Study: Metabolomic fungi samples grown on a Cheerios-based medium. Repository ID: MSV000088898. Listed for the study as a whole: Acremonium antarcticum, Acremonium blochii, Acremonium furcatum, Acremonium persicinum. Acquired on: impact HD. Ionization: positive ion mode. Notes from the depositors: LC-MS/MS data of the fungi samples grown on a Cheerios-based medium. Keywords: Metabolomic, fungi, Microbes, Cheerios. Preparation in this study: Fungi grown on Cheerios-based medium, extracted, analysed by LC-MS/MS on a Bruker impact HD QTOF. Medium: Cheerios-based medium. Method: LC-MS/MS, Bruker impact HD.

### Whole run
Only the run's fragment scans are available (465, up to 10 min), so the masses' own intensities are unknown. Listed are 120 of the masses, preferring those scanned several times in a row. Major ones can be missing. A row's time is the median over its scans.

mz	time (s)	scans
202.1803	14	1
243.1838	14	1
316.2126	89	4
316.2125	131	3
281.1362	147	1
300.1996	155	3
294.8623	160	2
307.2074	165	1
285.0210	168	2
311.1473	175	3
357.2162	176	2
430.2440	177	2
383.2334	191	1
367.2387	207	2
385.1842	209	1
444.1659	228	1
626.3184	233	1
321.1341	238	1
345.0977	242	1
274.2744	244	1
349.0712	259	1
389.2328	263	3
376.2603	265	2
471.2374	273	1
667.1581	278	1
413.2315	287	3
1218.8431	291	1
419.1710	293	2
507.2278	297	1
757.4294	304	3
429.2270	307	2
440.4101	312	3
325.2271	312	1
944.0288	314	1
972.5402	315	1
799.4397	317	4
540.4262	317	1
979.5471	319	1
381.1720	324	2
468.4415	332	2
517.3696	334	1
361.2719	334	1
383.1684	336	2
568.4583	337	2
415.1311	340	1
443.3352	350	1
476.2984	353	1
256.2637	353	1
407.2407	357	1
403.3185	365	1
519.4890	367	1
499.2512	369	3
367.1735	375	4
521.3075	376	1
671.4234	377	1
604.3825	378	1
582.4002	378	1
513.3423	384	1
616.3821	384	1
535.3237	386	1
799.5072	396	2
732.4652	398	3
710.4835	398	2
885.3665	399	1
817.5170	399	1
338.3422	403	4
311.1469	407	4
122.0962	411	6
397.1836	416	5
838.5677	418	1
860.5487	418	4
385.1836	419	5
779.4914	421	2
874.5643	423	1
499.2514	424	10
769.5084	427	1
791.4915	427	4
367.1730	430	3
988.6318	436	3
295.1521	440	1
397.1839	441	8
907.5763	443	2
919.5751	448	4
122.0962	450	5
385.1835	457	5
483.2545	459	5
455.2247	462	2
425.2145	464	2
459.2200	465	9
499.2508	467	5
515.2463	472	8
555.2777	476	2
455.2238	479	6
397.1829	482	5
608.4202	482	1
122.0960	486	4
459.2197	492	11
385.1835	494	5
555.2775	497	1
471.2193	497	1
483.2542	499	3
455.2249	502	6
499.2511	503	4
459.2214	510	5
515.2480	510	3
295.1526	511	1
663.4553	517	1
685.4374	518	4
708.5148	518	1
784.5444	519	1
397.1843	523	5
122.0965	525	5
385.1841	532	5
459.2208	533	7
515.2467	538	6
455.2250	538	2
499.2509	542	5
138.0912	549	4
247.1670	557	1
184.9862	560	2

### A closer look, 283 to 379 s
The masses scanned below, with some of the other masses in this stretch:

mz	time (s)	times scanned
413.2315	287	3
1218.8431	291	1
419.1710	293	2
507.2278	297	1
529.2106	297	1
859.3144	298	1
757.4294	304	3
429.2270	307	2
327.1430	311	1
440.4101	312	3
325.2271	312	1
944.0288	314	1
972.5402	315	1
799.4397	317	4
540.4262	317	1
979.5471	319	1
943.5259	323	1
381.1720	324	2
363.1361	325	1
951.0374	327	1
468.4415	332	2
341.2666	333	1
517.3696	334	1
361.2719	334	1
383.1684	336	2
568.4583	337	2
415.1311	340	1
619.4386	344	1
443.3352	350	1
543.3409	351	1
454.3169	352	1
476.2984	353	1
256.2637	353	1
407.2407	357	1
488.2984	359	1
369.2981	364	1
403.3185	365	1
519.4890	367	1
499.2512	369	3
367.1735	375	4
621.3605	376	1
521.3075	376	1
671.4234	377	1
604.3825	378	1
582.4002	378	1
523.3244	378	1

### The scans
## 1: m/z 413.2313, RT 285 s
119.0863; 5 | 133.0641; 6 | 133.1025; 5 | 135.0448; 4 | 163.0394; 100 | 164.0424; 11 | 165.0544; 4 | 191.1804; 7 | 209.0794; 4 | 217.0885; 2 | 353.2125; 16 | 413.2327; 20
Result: Best ion formula, uncertain: C25H33O5+. A better scan would help confirm this. (p = 0.86).
Structure candidates for C25H34O6 [M+H-H2O]+, most likely first: Stachybotrysin B, CC(=O)OC1CCC2(C)C(CCC(C)C23Cc2c(O)cc(CO)c(C=O)c2O3)C1(C)C, p=12% | none of these, p=88%
Annotated peaks: m/z 413.2327 C25H33O5+ (precursor) | m/z 353.2125 C23H29O3+ (loss of C2H4O2) | m/z 163.0394 C9H7O3+ | m/z 135.0448 C8H7O2+ | m/z 133.0641 C9H9O+ | m/z 119.0863 C9H11+

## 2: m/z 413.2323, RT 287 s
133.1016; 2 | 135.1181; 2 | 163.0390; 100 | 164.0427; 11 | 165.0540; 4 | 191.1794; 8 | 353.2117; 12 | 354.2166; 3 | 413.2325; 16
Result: Tentatively Stachybotrysin B, CC(=O)OC1CCC2(C)C(CCC(C)C23Cc2c(O)cc(CO)c(C=O)c2O3)C1(C)C or a related isomer (C25H34O6, [M+H-H2O]+). (p = 0.61).
Structure candidates for C25H34O6 [M+H-H2O]+, most likely first: Stachybotrysin B, CC(=O)OC1CCC2(C)C(CCC(C)C23Cc2c(O)cc(CO)c(C=O)c2O3)C1(C)C, p=6% | Myrothecisin C, CC(=O)OC1CC=C2C(CCC(C)C2(C)Cc2c(O)cc(CO)c(C=O)c2O)C1(C)C, p=5% | none of these, p=89%
Annotated peaks: m/z 413.2325 C25H33O5+ (precursor) | m/z 353.2117 C23H29O3+ (loss of C2H4O2) | m/z 191.1794 C14H23+ | m/z 163.0390 C9H7O3+

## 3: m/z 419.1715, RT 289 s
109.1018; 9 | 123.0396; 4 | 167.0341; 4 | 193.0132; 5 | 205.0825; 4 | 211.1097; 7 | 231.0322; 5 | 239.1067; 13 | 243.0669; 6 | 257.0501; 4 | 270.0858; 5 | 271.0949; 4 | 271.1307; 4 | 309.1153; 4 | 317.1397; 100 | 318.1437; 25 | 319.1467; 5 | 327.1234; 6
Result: Best ion formula, uncertain: C22H27O8+. A better scan would help confirm this.

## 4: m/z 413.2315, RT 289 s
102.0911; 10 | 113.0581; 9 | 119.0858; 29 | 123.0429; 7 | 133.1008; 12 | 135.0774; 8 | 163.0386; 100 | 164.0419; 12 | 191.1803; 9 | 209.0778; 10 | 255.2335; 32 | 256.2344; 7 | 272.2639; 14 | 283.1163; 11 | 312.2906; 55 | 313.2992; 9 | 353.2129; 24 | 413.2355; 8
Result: Best ion formula, uncertain: C25H33O5+. A better scan would help confirm this.

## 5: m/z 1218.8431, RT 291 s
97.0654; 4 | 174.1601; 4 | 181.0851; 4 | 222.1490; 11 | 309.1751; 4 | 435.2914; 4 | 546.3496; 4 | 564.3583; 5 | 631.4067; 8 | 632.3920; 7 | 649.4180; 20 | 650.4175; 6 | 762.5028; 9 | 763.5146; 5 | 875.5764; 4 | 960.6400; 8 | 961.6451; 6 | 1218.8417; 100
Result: Tentatively Leucinostatin A, CCC(=O)CC(O)CC(C)CC(NC(=O)C1CC(C)CN1C(=O)C=CC(C)CC)C(=O)NC(C(=O)NC(C)(C)C(=O)NC(CC(C)C)C(=O)NC(CC(C)C)C(=O)NC(C)(C)C(=O)NC(C)(C)C(=O)NCCC(=O)NC(C)CN(C)C)C(O)C(C)C or a related isomer (C62H111N11O13, [M+H]+). (p = 0.68).
Annotated peaks: m/z 1218.8417 C62H112N11O13+ (precursor) | m/z 435.2914 C18H39N6O6+ | m/z 222.1490 C13H20NO2+ | m/z 174.1601 C8H20N3O+ | m/z 97.0654 C6H9O+

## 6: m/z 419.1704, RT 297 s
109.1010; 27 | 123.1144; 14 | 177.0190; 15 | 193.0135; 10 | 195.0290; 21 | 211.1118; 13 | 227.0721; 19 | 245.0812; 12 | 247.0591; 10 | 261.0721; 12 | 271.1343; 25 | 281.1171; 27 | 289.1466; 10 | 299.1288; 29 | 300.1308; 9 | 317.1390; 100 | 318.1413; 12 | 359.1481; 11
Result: Best ion formula, uncertain: C22H27O8+. (p = 0.88).
Annotated peaks: m/z 359.1481 C20H23O6+ (loss of C2H4O2) | m/z 317.1390 C18H21O5+ | m/z 299.1288 C18H19O4+ | m/z 281.1171 C18H17O3+ | m/z 247.0591 C13H11O5+ | m/z 245.0812 C14H13O4+ | m/z 211.1118 C15H15O+ | m/z 195.0290 C9H7O5+ | m/z 193.0135 C9H5O5+ | m/z 177.0190 C9H5O4+ | m/z 109.1010 C8H13+

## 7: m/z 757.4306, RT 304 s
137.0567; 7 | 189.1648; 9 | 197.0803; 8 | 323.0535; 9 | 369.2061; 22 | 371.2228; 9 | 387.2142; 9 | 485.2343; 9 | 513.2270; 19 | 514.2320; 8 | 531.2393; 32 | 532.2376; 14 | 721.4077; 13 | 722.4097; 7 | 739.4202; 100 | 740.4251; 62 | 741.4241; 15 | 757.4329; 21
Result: Likely formula C46H60O9 ([M+H]+, ion C46H61O9+). A better scan would help confirm this. (p = 0.77).
Annotated peaks: m/z 757.4329 C46H61O9+ (precursor) | m/z 740.4251 C46H60O8+• | m/z 739.4202 C46H59O8+ (loss of H2O) | m/z 721.4077 C46H57O7+ (loss of 2 H2O) | m/z 531.2393 C32H35O7+ | m/z 513.2270 C32H33O6+ | m/z 371.2228 C23H31O4+ | m/z 369.2061 C23H29O4+ | m/z 323.0535 C18H11O6+

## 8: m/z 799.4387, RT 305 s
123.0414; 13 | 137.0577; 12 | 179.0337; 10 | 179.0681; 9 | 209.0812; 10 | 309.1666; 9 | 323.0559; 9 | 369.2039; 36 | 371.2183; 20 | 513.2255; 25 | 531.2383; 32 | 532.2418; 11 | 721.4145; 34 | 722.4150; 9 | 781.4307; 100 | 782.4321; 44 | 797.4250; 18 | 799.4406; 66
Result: Best ion formula, uncertain: C48H63O10+. A better scan would help confirm this. (p = 0.72).
Annotated peaks: m/z 799.4406 C48H63O10+ (precursor) | m/z 781.4307 C48H61O9+ (loss of H2O) | m/z 531.2383 C32H35O7+ | m/z 513.2255 C32H33O6+ | m/z 369.2039 C23H29O4+ | m/z 323.0559 C18H11O6+ | m/z 179.0337 C9H7O4+

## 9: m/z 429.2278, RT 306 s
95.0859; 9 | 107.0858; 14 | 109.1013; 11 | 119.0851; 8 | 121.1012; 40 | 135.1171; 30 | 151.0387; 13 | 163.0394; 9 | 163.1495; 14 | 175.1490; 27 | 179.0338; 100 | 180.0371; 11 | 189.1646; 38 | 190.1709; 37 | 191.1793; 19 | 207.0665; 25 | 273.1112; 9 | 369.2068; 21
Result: Tentatively CC(=O)OC1CCC2(C)C(CCC(C)C23Cc2c(O)cc4c(c2O3)COC4=O)C1(C)C or a related isomer (C25H32O6, [M+H]+). (p = 0.67).
Annotated peaks: m/z 369.2068 C23H29O4+ (loss of C2H4O2) | m/z 273.1112 C16H17O4+ | m/z 191.1793 C14H23+ | m/z 190.1709 C14H22+• | m/z 189.1646 C14H21+ | m/z 179.0338 C9H7O4+ | m/z 175.1490 C13H19+ | m/z 163.0394 C9H7O3+ | m/z 151.0387 C8H7O3+ | m/z 135.1171 C10H15+ | m/z 121.1012 C9H13+ | m/z 119.0851 C9H11+ | m/z 109.1013 C8H13+ | m/z 107.0858 C8H11+ | m/z 95.0859 C7H11+

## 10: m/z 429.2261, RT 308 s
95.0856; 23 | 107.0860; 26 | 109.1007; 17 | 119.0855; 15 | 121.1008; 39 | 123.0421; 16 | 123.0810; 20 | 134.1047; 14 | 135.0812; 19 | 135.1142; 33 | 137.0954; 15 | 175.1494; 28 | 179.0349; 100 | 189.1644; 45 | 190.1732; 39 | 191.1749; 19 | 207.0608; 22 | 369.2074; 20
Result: Low-mass fragments fit 123.0810 C8H11O+, 121.1008 C9H13+, 119.0855 C9H11+, 109.1007 C8H13+, 107.0860 C8H11+, 95.0856 C7H11+. No confident formula. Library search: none.

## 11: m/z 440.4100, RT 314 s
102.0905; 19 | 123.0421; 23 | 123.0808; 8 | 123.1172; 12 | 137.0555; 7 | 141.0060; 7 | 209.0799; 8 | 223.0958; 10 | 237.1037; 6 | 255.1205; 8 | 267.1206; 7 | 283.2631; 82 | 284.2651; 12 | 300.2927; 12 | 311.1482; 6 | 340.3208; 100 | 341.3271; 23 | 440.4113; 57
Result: Likely formula C27H53NO3 ([M+H]+, ion C27H54NO3+). (p = 0.89).
Structure candidates for C27H53NO3 [M+H]+, most likely first: CCCCCCCCCCCCCCCC(=O)OCCN1C(C)(C)CC(O)CC1(C)C (in silico), p=21% | none of these, p=79%
Annotated peaks: m/z 440.4113 C27H54NO3+ (precursor) | m/z 340.3208 C21H42NO2+ | m/z 283.2631 C18H35O2+ | m/z 123.1172 C9H15+ | m/z 123.0808 C8H11O+ | m/z 102.0905 C5H12NO+

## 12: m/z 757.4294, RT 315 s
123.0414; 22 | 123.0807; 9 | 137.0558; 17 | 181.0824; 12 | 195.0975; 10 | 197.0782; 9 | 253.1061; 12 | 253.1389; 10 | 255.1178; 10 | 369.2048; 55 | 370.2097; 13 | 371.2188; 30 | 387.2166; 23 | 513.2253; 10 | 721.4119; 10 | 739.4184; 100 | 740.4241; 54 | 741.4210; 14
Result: Likely formula C46H60O9 ([M+H]+, ion C46H61O9+). A better scan would help confirm this. (p = 0.75).
Annotated peaks: m/z 740.4241 C46H60O8+• | m/z 739.4184 C46H59O8+ (loss of H2O) | m/z 721.4119 C46H57O7+ (loss of 2 H2O) | m/z 513.2253 C32H33O6+ | m/z 387.2166 C23H31O5+ | m/z 369.2048 C23H29O4+ | m/z 255.1178 C20H15+ | m/z 253.1061 C13H17O5+ | m/z 123.0807 C8H11O+

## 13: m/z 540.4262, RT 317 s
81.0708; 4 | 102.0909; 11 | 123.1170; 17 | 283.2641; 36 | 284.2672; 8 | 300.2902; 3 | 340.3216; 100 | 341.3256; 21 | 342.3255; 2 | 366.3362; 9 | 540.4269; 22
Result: Likely formula C31H57NO6 ([M+H]+, ion C31H58NO6+). (p = 0.81).
Structure candidates for C31H57NO6 [M+H]+, most likely first: CCCCCCCCCCCCCCCC(=O)OCCN1C(C)(C)CC(OC(=O)CCC(=O)O)CC1(C)C (in silico), p=23% | none of these, p=77%
Annotated peaks: m/z 540.4269 C31H58NO6+ (precursor) | m/z 366.3362 C23H44NO2+ | m/z 340.3216 C21H42NO2+ | m/z 283.2641 C18H35O2+ | m/z 123.1170 C9H15+ | m/z 102.0909 C5H12NO+ | m/z 81.0708 C6H9+

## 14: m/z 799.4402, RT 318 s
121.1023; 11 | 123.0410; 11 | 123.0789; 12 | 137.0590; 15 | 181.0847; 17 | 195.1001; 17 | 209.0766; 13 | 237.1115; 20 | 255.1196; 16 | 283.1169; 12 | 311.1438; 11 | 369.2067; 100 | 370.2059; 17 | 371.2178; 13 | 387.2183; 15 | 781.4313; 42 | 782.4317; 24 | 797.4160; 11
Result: The ion is C48H63O10+. A better scan would help confirm this.

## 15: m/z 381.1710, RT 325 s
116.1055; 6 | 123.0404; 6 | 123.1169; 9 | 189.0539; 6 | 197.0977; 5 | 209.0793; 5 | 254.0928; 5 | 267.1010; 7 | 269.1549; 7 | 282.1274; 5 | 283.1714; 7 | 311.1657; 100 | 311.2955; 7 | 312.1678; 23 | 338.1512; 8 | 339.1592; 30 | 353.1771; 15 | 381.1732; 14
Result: Best ion formula, uncertain: C23H25O5+. A better scan would help confirm this.

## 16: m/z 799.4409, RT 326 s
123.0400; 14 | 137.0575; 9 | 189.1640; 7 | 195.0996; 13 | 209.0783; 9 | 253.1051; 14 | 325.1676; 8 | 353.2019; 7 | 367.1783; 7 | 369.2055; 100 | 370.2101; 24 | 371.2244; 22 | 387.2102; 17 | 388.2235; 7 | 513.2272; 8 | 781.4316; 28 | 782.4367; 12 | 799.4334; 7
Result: Likely formula C48H62O10 ([M+H]+, ion C48H63O10+). A better scan would help confirm this. (p = 0.83).
Annotated peaks: m/z 799.4334 C48H63O10+ (precursor) | m/z 781.4316 C48H61O9+ (loss of H2O) | m/z 513.2272 C32H33O6+ | m/z 387.2102 C30H27+ | m/z 369.2055 C23H29O4+ | m/z 189.1640 C14H21+

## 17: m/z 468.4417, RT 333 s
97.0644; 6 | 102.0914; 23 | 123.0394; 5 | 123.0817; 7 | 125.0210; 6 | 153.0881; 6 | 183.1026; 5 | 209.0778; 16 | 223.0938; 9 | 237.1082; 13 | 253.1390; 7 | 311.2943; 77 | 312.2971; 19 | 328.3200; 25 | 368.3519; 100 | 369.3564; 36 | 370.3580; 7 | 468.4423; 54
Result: The ion is C29H58NO3+. A better scan would help confirm this. (p = 0.93).
Structure candidates for C29H57NO3 [M+H]+, most likely first: CCCCCCCCCCCCCCCCCC(=O)OCCN1C(C)(C)CC(O)CC1(C)C, p=11% | none of these, p=89%
Annotated peaks: m/z 468.4423 C29H58NO3+ (precursor) | m/z 368.3519 C23H46NO2+ | m/z 328.3200 C20H42NO2+ | m/z 311.2943 C20H39O2+ | m/z 102.0914 C5H12NO+ | m/z 97.0644 C6H9O+

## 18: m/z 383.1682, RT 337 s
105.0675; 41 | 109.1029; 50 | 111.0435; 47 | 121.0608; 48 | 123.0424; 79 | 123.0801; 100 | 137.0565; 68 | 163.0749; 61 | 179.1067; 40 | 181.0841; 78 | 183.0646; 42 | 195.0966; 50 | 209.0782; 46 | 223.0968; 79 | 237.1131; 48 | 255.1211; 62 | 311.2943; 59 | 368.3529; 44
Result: Best ion formula, uncertain: C17H28NaO8+. (p = 0.54).
Annotated peaks: m/z 255.1211 C11H20NaO5+ | m/z 223.0968 C12H15O4+ | m/z 183.0646 C9H11O4+ | m/z 179.1067 C11H15O2+ | m/z 163.0749 C10H11O2+ | m/z 123.0801 C8H11O+ | m/z 111.0435 C6H7O2+

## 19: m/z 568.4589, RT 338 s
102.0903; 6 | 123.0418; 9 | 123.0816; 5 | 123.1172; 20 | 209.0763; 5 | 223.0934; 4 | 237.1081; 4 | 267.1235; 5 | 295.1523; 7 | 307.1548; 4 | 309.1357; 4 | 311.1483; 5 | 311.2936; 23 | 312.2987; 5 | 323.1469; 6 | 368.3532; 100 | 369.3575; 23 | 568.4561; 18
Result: Likely formula C33H61NO6 ([M+H]+, ion C33H62NO6+). (p = 0.80).
Structure candidates for C33H61NO6 [M+H]+, most likely first: CCCCCCCCCCCCCCCCCC(=O)OCCN1C(C)(C)CC(OC(=O)CCC(=O)O)CC1(C)C (in silico), p=21% | none of these, p=79%
Annotated peaks: m/z 568.4561 C33H62NO6+ (precursor) | m/z 368.3532 C23H46NO2+ | m/z 311.2936 C20H39O2+ | m/z 311.1483 C16H23O6+ | m/z 267.1235 C14H19O5+ | m/z 123.1172 C9H15+ | m/z 102.0903 C5H12NO+

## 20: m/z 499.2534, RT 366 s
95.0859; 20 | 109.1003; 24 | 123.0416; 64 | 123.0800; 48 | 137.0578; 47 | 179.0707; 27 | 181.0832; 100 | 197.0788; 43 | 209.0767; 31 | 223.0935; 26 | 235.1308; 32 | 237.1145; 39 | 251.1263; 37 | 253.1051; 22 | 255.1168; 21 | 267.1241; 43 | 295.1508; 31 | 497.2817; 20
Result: Low-mass fragments fit 109.1003 C8H13+, 95.0859 C7H11+. No confident formula. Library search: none.

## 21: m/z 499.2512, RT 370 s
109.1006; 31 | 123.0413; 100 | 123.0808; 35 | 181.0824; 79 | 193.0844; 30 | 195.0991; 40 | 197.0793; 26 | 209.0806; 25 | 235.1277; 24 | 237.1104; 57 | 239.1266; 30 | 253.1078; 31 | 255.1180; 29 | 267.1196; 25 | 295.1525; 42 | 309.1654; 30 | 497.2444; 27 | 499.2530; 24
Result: Low-mass fragments fit 123.0808 C8H11O+, 109.1006 C8H13+. No confident formula. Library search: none.

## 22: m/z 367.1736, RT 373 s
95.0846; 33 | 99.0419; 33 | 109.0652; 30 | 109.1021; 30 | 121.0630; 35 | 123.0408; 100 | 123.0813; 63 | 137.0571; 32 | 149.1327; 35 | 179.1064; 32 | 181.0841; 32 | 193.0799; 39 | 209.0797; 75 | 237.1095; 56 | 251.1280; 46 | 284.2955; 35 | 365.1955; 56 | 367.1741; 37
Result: Best ion formula, uncertain: C19H27O7+. A better scan would help confirm this. Some main peaks are unassigned, so the spectrum may be mixed.

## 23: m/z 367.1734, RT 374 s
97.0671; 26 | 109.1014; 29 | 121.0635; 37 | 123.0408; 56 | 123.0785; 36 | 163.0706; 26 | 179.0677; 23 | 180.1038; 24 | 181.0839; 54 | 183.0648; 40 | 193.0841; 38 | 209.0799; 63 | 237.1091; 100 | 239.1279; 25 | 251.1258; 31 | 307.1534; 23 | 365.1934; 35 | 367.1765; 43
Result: Best ion formula, uncertain: C17H28NaO7+. A better scan would help confirm this. (p = 0.76).
Annotated peaks: m/z 367.1765 C17H28NaO7+ (precursor) | m/z 307.1534 C17H23O5+ | m/z 251.1258 C12H20NaO4+ | m/z 239.1279 C13H19O4+ | m/z 193.0841 C9H14NaO3+ | m/z 183.0648 C9H11O4+ | m/z 179.0677 C8H12NaO3+ | m/z 123.0785 C6H12NaO+ | m/z 109.1014 C8H13+

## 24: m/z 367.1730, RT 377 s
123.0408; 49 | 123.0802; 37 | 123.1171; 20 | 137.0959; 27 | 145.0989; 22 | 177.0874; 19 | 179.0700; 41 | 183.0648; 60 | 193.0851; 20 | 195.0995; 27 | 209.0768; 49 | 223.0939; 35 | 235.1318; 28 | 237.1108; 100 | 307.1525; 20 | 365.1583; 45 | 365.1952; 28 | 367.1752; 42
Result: Best ion formula, uncertain: C17H28NaO7+. A better scan would help confirm this. (p = 0.76).
Annotated peaks: m/z 367.1752 C17H28NaO7+ (precursor) | m/z 307.1525 C15H24NaO5+ (loss of C2H4O2) | m/z 235.1318 C14H19O3+ | m/z 223.0939 C10H16NaO4+ | m/z 193.0851 C11H13O3+ | m/z 183.0648 C9H11O4+ | m/z 179.0700 C10H11O3+ | m/z 137.0959 C9H13O+ | m/z 123.1171 C9H15+ | m/z 123.0802 C8H11O+

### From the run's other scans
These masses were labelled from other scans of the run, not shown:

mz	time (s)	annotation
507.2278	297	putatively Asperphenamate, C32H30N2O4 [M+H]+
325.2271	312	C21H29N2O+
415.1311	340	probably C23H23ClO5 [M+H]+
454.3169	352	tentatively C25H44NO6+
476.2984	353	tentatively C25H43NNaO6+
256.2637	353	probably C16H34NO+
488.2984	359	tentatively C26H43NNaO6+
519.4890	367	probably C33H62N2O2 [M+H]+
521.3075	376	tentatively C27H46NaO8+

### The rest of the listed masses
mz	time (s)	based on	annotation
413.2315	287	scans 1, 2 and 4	tentatively Stachybotrysin B or an isomer, C25H34O6 [M+H-H2O]+
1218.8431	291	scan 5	tentatively Leucinostatin A or an isomer, C62H111N11O13 [M+H]+
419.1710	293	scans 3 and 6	tentatively C22H27O8+
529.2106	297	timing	probably [M+Na]+ of the molecule that gives 507.2278 (putatively Asperphenamate)
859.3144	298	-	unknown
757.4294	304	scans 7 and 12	probably C46H60O9 [M+H]+
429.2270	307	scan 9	tentatively CC(=O)OC1CCC2(C)C(CCC(C)C23Cc2c(O)cc4c(c2O3)COC4=O)C1(C)C or an isomer, C25H32O6 [M+H]+
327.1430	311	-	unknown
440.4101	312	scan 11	probably C27H53NO3 [M+H]+
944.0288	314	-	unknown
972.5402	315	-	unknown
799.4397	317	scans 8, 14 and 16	probably C48H62O10 [M+H]+
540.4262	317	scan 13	probably C31H57NO6 [M+H]+
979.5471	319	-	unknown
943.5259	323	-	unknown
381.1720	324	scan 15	tentatively C23H25O5+
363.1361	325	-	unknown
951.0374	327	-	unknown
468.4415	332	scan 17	probably C29H58NO3+
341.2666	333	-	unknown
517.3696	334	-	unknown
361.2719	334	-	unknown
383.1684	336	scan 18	tentatively C17H28NaO8+
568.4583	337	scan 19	probably C33H61NO6 [M+H]+
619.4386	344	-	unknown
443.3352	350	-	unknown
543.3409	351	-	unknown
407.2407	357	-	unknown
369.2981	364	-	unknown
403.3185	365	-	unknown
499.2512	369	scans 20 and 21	unknown
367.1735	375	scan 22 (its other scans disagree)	tentatively C19H27O7+ (the spectrum may be mixed)
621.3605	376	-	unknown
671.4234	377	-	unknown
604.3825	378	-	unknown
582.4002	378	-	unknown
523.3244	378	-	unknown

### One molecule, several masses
- At 297 s, 2 masses probably come from one molecule, putatively Asperphenamate (C32H30N2O4): 507.2278 [M+H]+ and 529.2106 [M+Na]+.